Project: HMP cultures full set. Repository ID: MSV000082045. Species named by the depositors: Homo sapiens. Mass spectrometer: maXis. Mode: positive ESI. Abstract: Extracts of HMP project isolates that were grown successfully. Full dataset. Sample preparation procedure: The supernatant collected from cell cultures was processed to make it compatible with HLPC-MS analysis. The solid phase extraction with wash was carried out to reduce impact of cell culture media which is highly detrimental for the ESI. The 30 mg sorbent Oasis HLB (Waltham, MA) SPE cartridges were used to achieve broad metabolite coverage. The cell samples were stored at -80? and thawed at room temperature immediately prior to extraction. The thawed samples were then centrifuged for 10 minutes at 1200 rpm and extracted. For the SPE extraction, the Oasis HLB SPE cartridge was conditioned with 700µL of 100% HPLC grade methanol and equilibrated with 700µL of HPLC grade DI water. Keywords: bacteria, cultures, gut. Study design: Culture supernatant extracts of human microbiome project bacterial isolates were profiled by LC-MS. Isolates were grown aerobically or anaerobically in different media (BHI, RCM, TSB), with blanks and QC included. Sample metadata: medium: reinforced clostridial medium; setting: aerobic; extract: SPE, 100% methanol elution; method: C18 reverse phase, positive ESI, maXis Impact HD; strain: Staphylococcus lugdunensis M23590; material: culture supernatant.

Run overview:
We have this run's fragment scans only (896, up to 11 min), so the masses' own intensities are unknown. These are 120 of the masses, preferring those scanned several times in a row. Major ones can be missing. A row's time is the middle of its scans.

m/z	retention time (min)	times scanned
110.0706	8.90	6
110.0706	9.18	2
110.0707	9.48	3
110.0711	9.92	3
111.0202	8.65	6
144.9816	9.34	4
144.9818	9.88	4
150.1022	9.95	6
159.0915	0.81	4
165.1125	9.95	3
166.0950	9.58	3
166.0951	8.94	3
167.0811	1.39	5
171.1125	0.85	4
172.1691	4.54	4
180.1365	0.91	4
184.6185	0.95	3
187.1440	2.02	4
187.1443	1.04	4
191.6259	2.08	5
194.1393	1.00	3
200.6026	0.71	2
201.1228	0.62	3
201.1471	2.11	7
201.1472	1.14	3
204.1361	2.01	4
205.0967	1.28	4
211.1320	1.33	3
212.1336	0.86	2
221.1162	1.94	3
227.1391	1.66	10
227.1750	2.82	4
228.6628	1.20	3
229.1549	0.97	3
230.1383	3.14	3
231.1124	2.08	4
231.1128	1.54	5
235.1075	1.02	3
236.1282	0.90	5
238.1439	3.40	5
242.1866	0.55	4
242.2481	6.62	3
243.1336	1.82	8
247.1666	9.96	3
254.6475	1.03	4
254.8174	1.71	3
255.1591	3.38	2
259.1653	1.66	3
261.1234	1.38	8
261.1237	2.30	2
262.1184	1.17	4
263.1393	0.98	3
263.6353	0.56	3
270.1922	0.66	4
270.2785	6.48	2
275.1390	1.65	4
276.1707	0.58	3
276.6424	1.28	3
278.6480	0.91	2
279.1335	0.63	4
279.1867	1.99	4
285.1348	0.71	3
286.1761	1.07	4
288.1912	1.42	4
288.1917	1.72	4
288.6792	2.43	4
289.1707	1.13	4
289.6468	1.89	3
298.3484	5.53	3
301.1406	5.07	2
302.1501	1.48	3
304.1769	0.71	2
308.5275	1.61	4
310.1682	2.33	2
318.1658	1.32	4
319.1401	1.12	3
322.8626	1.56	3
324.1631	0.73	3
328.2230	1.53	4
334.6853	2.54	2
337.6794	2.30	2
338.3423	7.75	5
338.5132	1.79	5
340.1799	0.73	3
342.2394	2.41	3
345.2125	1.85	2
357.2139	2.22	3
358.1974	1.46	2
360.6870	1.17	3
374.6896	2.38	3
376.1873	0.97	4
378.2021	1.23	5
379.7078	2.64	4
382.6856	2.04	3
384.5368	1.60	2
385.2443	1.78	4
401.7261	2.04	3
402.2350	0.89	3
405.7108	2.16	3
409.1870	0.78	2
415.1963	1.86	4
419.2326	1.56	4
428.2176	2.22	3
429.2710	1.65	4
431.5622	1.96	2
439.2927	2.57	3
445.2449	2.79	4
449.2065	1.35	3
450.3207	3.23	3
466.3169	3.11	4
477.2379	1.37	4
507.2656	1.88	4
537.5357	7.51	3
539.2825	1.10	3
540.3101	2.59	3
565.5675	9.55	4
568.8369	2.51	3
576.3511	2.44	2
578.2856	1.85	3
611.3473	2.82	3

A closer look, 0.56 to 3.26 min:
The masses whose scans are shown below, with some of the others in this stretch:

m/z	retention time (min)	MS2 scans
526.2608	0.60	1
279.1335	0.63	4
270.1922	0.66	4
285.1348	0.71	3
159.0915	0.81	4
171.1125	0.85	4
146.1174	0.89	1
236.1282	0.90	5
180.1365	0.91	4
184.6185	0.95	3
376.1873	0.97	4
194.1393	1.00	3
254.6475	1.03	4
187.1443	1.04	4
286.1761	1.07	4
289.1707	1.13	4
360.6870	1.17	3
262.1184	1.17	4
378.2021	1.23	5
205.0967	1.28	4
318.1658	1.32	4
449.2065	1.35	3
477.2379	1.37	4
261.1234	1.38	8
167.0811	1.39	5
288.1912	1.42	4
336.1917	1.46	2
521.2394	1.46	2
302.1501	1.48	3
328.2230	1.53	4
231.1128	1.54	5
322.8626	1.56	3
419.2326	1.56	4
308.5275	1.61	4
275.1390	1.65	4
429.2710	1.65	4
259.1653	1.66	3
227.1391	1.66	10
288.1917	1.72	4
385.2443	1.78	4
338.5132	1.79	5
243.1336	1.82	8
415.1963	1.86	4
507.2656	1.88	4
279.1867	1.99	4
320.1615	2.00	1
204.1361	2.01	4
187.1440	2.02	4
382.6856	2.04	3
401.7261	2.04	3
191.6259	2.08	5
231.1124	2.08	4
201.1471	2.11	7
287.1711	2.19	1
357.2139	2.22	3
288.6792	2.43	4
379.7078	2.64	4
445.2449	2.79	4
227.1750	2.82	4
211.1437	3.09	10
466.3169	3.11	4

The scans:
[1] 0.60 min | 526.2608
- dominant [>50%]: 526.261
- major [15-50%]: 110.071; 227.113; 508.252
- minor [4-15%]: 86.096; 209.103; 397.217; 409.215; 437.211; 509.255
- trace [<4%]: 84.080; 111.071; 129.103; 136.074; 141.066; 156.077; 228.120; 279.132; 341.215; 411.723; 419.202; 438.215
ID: Ion C22H36N7O8+, likely [M+H]+ of C22H35N7O8; structure open.
Peaks:
- m/z 526.261 C22H36N7O8+ (precursor)
- m/z 508.252 C22H34N7O7+ (H2O lost)
- m/z 437.211 C19H29N6O6+ (C3H7NO2 lost)
- m/z 419.202 C19H27N6O5+
- m/z 397.217 C17H29N6O5+
- m/z 209.103 C9H13N4O2+
- m/z 141.066 C6H9N2O2+
- m/z 136.074 C8H10NO+
- m/z 110.071 C5H8N3+
- m/z 86.096 C5H12N+
- m/z 84.080 C5H10N+
Possible structures for C22H35N7O8 [M+H]+ (probability):
- CCC(C)C(NC(=O)CNC(=O)C(N)CCC(=O)O)C(=O)NC(Cc1cnc[nH]1)C(=O)NC(C)C(=O)O (in silico) 14%
- CC(C)CC(NC(=O)CNC(=O)C(N)CCC(=O)O)C(=O)NC(Cc1cnc[nH]1)C(=O)NC(C)C(=O)O 8%
- none of these 78%

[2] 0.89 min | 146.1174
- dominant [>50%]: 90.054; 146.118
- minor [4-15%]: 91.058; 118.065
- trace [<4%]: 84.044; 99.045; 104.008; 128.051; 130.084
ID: Composition C7H16NO2+; not identified further.
Peaks:
- m/z 146.118 C7H16NO2+ (precursor)
- m/z 90.054 C3H8NO2+ (C4H8 lost)

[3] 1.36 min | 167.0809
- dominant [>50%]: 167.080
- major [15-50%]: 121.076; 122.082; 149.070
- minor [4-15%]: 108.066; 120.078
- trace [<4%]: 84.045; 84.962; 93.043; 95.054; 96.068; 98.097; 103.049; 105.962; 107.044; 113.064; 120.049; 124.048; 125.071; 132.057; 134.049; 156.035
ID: Ion C8H11N2O2+, likely [M+H]+ of C8H10N2O2; structure open.
Peaks:
- m/z 167.080 C8H11N2O2+ (precursor)
- m/z 149.070 C8H9N2O+ (H2O lost)
- m/z 125.071 C6H9N2O+ (C2H2O lost)
- m/z 122.082 C7H10N2+•
- m/z 121.076 C7H9N2+ (CH2O2 lost)
- m/z 103.049 C3H7N2O2+ (C5H4 lost)
- m/z 93.043 C5H5N2+ (C3H6O2 lost)
- m/z 84.045 C4H6NO+ (C4H5NO lost)

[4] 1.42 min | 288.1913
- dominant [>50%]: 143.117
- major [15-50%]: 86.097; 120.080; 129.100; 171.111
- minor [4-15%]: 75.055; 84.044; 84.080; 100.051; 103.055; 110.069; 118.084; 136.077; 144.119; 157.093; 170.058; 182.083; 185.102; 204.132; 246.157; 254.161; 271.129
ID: Ion C13H26N3O4+, likely [M+H]+ of C13H25N3O4; structure open.
Peaks:
- m/z 204.132 C8H18N3O3+ (C5H8O lost)
- m/z 143.117 C7H15N2O+
- m/z 103.055 C8H7+
- m/z 100.051 C3H6N3O+
- m/z 86.097 C5H12N+
- m/z 84.080 C5H10N+
- m/z 84.044 C4H6NO+
- m/z 75.055 C2H7N2O+
Possible structures for C13H25N3O4 [M+H]+ (probability):
- Gly-Ile-Val, CCC(C)C(NC(=O)CN)C(=O)NC(C(=O)O)C(C)C 17%
- Gly-Leu-Val, CC(C)CC(NC(=O)CN)C(=O)NC(C(=O)O)C(C)C 9%
- Gly-Val-Ile, CCC(C)C(NC(=O)C(NC(=O)CN)C(C)C)C(=O)O 3%
- none of these 71%

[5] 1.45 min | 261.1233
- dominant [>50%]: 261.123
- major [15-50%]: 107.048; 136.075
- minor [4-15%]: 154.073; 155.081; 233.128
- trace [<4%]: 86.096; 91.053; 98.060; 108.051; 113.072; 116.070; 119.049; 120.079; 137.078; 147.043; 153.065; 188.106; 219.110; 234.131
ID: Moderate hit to cyclo(tyrosyl-prolyl), C1CC2C(O)=NC(Cc3ccc(O)cc3)C(=O)N2C1; C14H16N2O3 as [M+H]+. The formula is firmer than the structure.
Peaks:
- m/z 261.123 C14H17N2O3+ (precursor)
- m/z 233.128 C13H17N2O2+ (CO lost)
- m/z 188.106 C12H14NO+ (C2H3NO2 lost)
- m/z 155.081 C7H11N2O2+
- m/z 154.073 C7H10N2O2+•
- m/z 153.065 C7H9N2O2+
- m/z 147.043 C9H7O2+
- m/z 136.075 C8H10NO+
- m/z 119.049 C8H7O+
- m/z 113.072 C5H9N2O+
- m/z 107.048 C7H7O+
- m/z 98.060 C5H8NO+
- m/z 91.053 C7H7+

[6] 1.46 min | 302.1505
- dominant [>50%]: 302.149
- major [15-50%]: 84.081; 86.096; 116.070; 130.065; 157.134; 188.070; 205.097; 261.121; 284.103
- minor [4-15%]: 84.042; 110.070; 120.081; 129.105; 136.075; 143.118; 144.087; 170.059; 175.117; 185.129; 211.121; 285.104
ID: Composition C16H20N3O3+; not identified further.
Peaks:
- m/z 302.149 C16H20N3O3+ (precursor)
- m/z 261.121 C14H17N2O3+ (C2H3N lost)
- m/z 211.121 C14H15N2+ (C2H5NO3 lost)
- m/z 205.097 C11H13N2O2+ (C5H7NO lost)
- m/z 188.070 C11H10NO2+
- m/z 170.059 C11H8NO+
- m/z 143.118 C7H15N2O+
- m/z 136.075 C8H10NO+
- m/z 130.065 C9H8N+
- m/z 116.070 C5H10NO2+
- m/z 110.070 C5H8N3+
- m/z 86.096 C5H12N+
- m/z 84.081 C5H10N+

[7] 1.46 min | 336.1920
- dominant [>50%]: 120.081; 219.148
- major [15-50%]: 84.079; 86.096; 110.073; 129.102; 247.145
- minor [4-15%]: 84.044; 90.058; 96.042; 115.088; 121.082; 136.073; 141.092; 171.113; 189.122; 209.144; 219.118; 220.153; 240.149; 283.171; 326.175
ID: Ion C17H26N3O4+, likely [M+H]+ of C17H25N3O4; structure open.
Peaks:
- m/z 247.145 C14H19N2O2+ (C3H7NO2 lost)
- m/z 240.149 C15H18N3+
- m/z 219.148 C13H19N2O+
- m/z 189.122 C8H17N2O3+
- m/z 171.113 C8H15N2O2+
- m/z 86.096 C5H12N+
- m/z 84.044 C4H6NO+

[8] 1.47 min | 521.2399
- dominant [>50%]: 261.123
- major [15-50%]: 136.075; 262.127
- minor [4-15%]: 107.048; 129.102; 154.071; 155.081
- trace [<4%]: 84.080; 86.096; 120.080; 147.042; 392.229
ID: Composition C28H33N4O6+; not identified further. Likely class: Carboxylic acids and derivatives.
Peaks:
- m/z 261.123 C14H17N2O3+
- m/z 155.081 C7H11N2O2+
- m/z 154.071 C4H12NO5+
- m/z 136.075 C8H10NO+

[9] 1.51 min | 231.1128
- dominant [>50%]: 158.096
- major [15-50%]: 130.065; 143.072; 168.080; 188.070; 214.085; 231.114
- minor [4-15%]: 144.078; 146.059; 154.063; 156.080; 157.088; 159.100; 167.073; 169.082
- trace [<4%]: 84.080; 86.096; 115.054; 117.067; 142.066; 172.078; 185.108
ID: [M+H]+ of Tetrahydroharman-3-carboxylic acid (C13H14N2O2); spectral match. CC1NC(C(=O)O)Cc2c1[nH]c1ccccc21.
Peaks:
- m/z 231.114 C13H15N2O2+ (precursor)
- m/z 214.085 C13H12NO2+ (NH3 lost)
- m/z 188.070 C11H10NO2+ (C2H5N lost)
- m/z 185.108 C12H13N2+ (CH2O2 lost)
- m/z 168.080 C12H10N+ (CH5NO2 lost)
- m/z 158.096 C11H12N+ (C2H3NO2 lost)
- m/z 156.080 C11H10N+ (C2H5NO2 lost)
- m/z 146.059 C9H8NO+ (C4H7NO lost)
- m/z 143.072 C10H9N+•
- m/z 142.066 C10H8N+ (C3H7NO2 lost)
- m/z 130.065 C9H8N+ indolylmethyl (quinolinium)
- m/z 117.067 C4H9N2O2+
- m/z 115.054 C9H7+

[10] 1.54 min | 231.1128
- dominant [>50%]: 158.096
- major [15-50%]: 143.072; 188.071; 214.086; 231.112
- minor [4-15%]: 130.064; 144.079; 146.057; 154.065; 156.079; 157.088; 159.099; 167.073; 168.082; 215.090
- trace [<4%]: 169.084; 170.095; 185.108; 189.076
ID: C13H14N2O2, seen as [M+H]+. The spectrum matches Tetrahydroharman-3-carboxylic acid, CC1NC(C(=O)O)Cc2c1[nH]c1ccccc21 (MSI level 2).
Peaks:
- m/z 231.112 C13H15N2O2+ (precursor)
- m/z 214.086 C13H12NO2+ (NH3 lost)
- m/z 188.071 C11H10NO2+ (C2H5N lost)
- m/z 170.095 C12H12N+ (CH3NO2 lost)
- m/z 158.096 C11H12N+ (C2H3NO2 lost)
- m/z 154.065 C11H8N+ (C2H7NO2 lost)
- m/z 143.072 C10H9N+•
- m/z 130.064 C9H8N+ indolylmethyl (quinolinium)

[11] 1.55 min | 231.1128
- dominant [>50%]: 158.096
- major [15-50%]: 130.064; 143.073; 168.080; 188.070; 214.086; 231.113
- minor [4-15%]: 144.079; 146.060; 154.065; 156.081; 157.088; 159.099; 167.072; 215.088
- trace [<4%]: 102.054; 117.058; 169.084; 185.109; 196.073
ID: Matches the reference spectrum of Tetrahydroharman-3-carboxylic acid. Formula C13H14N2O2, ion [M+H]+, structure CC1NC(C(=O)O)Cc2c1[nH]c1ccccc21.
Peaks:
- m/z 231.113 C13H15N2O2+ (precursor)
- m/z 214.086 C13H12NO2+ (NH3 lost)
- m/z 188.070 C11H10NO2+ (C2H5N lost)
- m/z 168.080 C12H10N+ (CH5NO2 lost)
- m/z 158.096 C11H12N+ (C2H3NO2 lost)
- m/z 156.081 C11H10N+ (C2H5NO2 lost)
- m/z 154.065 C11H8N+ (C2H7NO2 lost)
- m/z 146.060 C9H8NO+ (C4H7NO lost)
- m/z 144.079 C10H10N+ (C3H5NO2 lost)
- m/z 143.073 C10H9N+•
- m/z 130.064 C9H8N+ indolylmethyl (quinolinium)
- m/z 102.054 C4H8NO2+

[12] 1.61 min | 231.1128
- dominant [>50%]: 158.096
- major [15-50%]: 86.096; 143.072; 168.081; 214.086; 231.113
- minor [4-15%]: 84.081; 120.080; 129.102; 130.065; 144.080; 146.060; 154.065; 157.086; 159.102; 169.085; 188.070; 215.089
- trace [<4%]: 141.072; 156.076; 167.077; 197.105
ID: Formula C13H14N2O2, ion [M+H]+. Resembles Tetrahydroharman-3-carboxylic acid (CC1NC(C(=O)O)Cc2c1[nH]c1ccccc21) but not peak for peak; possibly an isomer.
Peaks:
- m/z 231.113 C13H15N2O2+ (precursor)
- m/z 214.086 C13H12NO2+ (NH3 lost)
- m/z 188.070 C11H10NO2+ (C2H5N lost)
- m/z 168.081 C12H10N+ (CH5NO2 lost)
- m/z 158.096 C11H12N+ (C2H3NO2 lost)
- m/z 154.065 C11H8N+ (C2H7NO2 lost)
- m/z 146.060 C9H8NO+ (C4H7NO lost)
- m/z 144.080 C10H10N+ (C3H5NO2 lost)
- m/z 143.072 C10H9N+•
- m/z 130.065 C9H8N+

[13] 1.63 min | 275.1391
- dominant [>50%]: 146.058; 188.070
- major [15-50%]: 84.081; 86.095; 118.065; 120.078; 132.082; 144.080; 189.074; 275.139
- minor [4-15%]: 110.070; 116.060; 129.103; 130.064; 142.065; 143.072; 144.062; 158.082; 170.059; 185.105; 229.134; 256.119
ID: Ion C15H19N2O3+, likely [M+H]+ of C15H18N2O3; structure open. Likely class: Indoles and derivatives.
Peaks:
- m/z 275.139 C15H19N2O3+ (precursor)
- m/z 229.134 C14H17N2O+ (CH2O2 lost)
- m/z 188.070 C11H10NO2+ (C4H9NO lost)
- m/z 185.105 C12H13N2+ (C3H6O3 lost)
- m/z 170.059 C11H8NO+
- m/z 158.082 C10H10N2+•
- m/z 146.058 C9H8NO+
- m/z 144.080 C10H10N+
- m/z 143.072 C10H9N+•
- m/z 142.065 C10H8N+
- m/z 130.064 C9H8N+
- m/z 118.065 C8H8N+
- m/z 84.081 C5H10N+
Possible structures for C15H18N2O3 [M+H]+ (probability):
- CC(=O)C(C)NC(Cc1c[nH]c2ccccc12)C(=O)O (in silico) 9%
- 3-(1H-indol-3-yl)-2-(2-methylpropanamido)propanoic acid, CC(C)C(=O)NC(Cc1c[nH]c2ccccc12)C(=O)O 8%
- none of these 83%

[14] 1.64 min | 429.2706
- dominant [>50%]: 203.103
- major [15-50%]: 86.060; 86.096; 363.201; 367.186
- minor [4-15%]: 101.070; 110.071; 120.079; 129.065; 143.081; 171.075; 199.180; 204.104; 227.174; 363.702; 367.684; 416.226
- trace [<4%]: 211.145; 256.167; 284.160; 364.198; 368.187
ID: Ion C20H37N4O6+, likely [M+H]+ of C20H36N4O6; structure open.
Peaks:
- m/z 363.201 C18H27N4O4+
- m/z 227.174 C12H23N2O2+
- m/z 203.103 C8H15N2O4+
- m/z 199.180 C11H23N2O+
- m/z 171.075 C7H11N2O3+
- m/z 143.081 C6H11N2O2+
- m/z 129.065 C5H9N2O2+
- m/z 110.071 C5H8N3+
- m/z 101.070 C4H9N2O+
- m/z 86.096 C5H12N+
- m/z 86.060 C4H8NO+

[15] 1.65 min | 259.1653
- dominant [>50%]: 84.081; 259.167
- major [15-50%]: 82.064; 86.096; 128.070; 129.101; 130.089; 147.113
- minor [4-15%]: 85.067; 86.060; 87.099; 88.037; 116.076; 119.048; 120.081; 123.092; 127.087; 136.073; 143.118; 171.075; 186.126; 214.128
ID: Ion C12H23N2O4+, likely [M+H]+ of C12H22N2O4; structure open.
Peaks:
- m/z 259.167 C12H23N2O4+ (precursor)
- m/z 171.075 C7H11N2O3+ (C5H12O lost)
- m/z 147.113 C6H15N2O2+
- m/z 143.118 C7H15N2O+
- m/z 128.070 C6H10NO2+
- m/z 127.087 C6H11N2O+
- m/z 123.092 C7H11N2+
- m/z 119.048 C8H7O+
- m/z 86.096 C5H12N+
- m/z 86.060 C4H8NO+
- m/z 84.081 C5H10N+
- m/z 82.064 C5H8N+

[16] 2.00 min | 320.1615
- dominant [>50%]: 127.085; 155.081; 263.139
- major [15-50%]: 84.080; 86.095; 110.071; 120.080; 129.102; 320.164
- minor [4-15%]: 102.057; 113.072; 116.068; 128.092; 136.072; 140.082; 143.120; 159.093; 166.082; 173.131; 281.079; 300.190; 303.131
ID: Ion C16H22N3O4+, likely [M+H]+ of C16H21N3O4; structure open.
Peaks:
- m/z 303.131 C16H19N2O4+ (NH3 lost)
- m/z 263.139 C14H19N2O3+ (C2H3NO lost)
- m/z 173.131 C13H17+
- m/z 166.082 C4H12N3O4+
- m/z 155.081 C7H11N2O2+
- m/z 140.082 C6H10N3O+
- m/z 136.072 C3H10N3O3+
- m/z 127.085 C6H11N2O+
- m/z 110.071 C5H8N3+
- m/z 86.095 C5H12N+
- m/z 84.080 C5H10N+
Possible structures for C16H21N3O4 [M+H]+ (probability):
- Gly-Phe-Pro, NCC(=O)NC(Cc1ccccc1)C(=O)N1CCCC1C(=O)O 9%
- Gly-Pro-Phe, NCC(=O)N1CCCC1C(=O)NC(Cc1ccccc1)C(=O)O 9%
- none of these 82%

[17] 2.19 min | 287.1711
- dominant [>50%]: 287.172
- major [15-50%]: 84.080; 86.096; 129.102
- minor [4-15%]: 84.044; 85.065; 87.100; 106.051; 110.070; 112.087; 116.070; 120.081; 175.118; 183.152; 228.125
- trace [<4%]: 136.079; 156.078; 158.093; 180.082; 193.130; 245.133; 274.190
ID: Ion C12H23N4O4+, likely [M+H]+ of C12H22N4O4; structure open. Likely class: Carboxylic acids and derivatives.
Peaks:
- m/z 287.172 C12H23N4O4+ (precursor)
- m/z 193.130 C6H17N4O3+ (C6H6O lost)
- m/z 175.118 C6H15N4O2+
- m/z 158.093 C6H12N3O2+
- m/z 116.070 C5H10NO2+
- m/z 112.087 C5H10N3+
- m/z 110.070 C5H8N3+
- m/z 106.051 C3H8NO3+
- m/z 86.096 C5H12N+
- m/z 85.065 C5H9O+
- m/z 84.080 C5H10N+
- m/z 84.044 C4H6NO+

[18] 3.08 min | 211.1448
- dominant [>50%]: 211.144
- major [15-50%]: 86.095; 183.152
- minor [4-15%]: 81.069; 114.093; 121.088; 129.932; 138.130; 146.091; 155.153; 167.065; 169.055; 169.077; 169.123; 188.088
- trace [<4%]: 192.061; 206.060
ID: Tentative composition C11H19N2O2+.

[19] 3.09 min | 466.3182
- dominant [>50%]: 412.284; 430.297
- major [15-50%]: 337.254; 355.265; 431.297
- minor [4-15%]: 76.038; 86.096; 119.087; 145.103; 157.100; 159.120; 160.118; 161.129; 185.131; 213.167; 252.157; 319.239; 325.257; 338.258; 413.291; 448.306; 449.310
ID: [M+H]+ of C26H43NO6; a weak lead is glycohyocholic acid, CC(CCC(=O)NCC(=O)O)C1CCC2C3C(O)C(O)C4CC(O)CCC4(C)C3CCC12C or something close to it.
Peaks:
- m/z 448.306 C26H42NO5+ (H2O lost)
- m/z 430.297 C26H40NO4+ (2 H2O lost)
- m/z 412.284 C26H38NO3+ (3 H2O lost)
- m/z 337.254 C24H33O+
- m/z 319.239 C24H31+
- m/z 185.131 C14H17+
- m/z 157.100 C12H13+
- m/z 86.096 C5H12N+

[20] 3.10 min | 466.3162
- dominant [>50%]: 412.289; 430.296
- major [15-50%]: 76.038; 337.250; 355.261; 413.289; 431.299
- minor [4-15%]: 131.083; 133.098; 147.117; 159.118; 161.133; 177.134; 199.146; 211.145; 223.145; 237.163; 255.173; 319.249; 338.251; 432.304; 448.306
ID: [M+H]+ of C26H43NO6; a weak lead is glycohyocholic acid, CC(CCC(=O)NCC(=O)O)C1CCC2C3C(O)C(O)C4CC(O)CCC4(C)C3CCC12C or something close to it.
Peaks:
- m/z 448.306 C26H42NO5+ (H2O lost)
- m/z 430.296 C26H40NO4+ (2 H2O lost)
- m/z 355.261 C24H35O2+
- m/z 337.250 C24H33O+
- m/z 255.173 C18H23O+
- m/z 237.163 C18H21+
- m/z 199.146 C15H19+
- m/z 161.133 C12H17+
- m/z 147.117 C11H15+
- m/z 76.038 C2H6NO2+

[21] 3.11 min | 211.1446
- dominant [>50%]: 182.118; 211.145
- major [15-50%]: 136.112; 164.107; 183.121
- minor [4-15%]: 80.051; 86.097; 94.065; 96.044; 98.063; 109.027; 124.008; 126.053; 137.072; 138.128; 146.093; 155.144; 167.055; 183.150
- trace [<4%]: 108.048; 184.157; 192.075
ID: Ion C11H19N2O2+, likely [M+H]+ of C11H18N2O2; structure open.
Peaks:
- m/z 211.145 C11H19N2O2+ (precursor)
- m/z 182.118 C10H16NO2+ (CH3N lost)
- m/z 164.107 C10H14NO+ (CH5NO lost)
- m/z 138.128 C9H16N+ (C2H3NO2 lost)
- m/z 137.072 C7H9N2O+ (C4H10O lost)
- m/z 136.112 C9H14N+ (C2H5NO2 lost)
- m/z 109.027 C6H5O2+
- m/z 96.044 C5H6NO+
- m/z 94.065 C6H8N+
- m/z 86.097 C5H12N+

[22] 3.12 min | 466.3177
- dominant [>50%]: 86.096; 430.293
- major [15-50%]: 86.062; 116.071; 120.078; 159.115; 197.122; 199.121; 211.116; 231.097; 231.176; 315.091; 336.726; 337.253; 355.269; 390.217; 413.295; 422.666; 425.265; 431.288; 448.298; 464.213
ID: Tentative composition C26H44NO6+.

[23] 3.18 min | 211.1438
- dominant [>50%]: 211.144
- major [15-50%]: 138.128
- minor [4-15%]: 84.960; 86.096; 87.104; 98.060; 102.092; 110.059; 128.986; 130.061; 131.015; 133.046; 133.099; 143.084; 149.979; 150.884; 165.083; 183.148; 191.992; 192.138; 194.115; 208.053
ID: Composition C11H19N2O2+; not identified further.

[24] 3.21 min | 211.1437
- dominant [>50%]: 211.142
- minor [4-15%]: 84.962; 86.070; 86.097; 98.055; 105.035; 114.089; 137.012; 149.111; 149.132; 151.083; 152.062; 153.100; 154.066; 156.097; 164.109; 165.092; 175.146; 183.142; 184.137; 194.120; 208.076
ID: Ion C11H19N2O2+, likely [M+H]+ of C11H18N2O2; structure open.

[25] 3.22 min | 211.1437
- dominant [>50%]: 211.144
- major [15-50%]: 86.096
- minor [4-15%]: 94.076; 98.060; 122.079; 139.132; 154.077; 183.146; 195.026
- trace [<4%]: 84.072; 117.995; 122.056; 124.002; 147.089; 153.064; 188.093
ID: [M+H]+ of C11H18N2O2; a weak lead is Cyclo(proline-leucine), CC(C)CC1NC(=O)C2CCCN2C1=O or something close to it.

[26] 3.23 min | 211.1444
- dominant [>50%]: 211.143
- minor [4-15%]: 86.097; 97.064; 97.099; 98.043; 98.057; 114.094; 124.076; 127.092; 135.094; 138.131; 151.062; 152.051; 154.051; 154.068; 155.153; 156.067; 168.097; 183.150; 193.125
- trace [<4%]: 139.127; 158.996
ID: Composition C11H19N2O2+; not identified further.

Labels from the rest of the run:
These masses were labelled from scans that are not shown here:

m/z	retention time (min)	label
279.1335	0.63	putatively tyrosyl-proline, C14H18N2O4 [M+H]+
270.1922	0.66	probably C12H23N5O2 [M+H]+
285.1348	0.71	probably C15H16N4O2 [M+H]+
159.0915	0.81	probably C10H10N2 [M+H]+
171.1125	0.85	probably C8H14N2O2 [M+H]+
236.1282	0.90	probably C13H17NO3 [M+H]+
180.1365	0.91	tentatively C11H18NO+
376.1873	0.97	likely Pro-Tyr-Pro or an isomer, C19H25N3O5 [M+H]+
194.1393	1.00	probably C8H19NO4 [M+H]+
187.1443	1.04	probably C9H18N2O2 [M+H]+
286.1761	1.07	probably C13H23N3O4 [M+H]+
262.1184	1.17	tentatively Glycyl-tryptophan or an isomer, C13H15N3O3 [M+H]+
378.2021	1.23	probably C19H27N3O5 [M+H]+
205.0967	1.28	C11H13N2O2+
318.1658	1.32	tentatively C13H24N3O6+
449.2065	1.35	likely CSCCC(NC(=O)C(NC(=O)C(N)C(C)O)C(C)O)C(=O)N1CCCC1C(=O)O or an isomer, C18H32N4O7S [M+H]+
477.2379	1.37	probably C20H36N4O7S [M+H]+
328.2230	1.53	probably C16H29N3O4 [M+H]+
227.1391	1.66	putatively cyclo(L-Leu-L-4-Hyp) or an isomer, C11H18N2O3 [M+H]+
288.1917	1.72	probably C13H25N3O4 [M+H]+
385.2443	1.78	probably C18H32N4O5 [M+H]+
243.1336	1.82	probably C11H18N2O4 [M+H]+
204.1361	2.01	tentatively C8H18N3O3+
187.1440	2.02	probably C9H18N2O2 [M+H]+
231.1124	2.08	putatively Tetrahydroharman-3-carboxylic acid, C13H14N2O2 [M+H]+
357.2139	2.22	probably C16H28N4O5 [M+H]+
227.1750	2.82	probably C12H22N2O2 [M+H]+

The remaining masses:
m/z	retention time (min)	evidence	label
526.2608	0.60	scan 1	probably C22H35N7O8 [M+H]+
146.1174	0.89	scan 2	C7H16NO2+
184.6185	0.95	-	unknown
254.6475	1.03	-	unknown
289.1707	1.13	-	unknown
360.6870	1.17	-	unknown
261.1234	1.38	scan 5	tentatively cyclo(tyrosyl-prolyl) or an isomer, C14H16N2O3 [M+H]+
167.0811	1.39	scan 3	probably C8H10N2O2 [M+H]+
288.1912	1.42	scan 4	probably C13H25N3O4 [M+H]+
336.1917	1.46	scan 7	probably C17H25N3O4 [M+H]+
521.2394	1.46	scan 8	C28H33N4O6+
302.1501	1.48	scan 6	C16H20N3O3+
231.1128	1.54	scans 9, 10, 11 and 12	putatively Tetrahydroharman-3-carboxylic acid, C13H14N2O2 [M+H]+
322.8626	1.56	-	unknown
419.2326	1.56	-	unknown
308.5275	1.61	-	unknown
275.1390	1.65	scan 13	probably C15H18N2O3 [M+H]+
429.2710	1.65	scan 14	probably C20H36N4O6 [M+H]+
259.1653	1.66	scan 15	probably C12H22N2O4 [M+H]+
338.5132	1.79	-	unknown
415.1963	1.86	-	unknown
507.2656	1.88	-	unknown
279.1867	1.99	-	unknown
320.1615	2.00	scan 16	probably C16H21N3O4 [M+H]+
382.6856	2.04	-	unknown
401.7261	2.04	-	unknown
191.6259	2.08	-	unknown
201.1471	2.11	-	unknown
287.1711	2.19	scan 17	probably C12H22N4O4 [M+H]+
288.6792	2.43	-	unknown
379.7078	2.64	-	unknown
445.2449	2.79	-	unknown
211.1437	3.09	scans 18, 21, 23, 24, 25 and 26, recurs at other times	tentatively Cyclo(proline-leucine) or an isomer, C11H18N2O2 [M+H]+ (perhaps background, or a peak's tail)
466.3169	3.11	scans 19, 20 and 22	tentatively glycohyocholic acid or an isomer, C26H43NO6 [M+H]+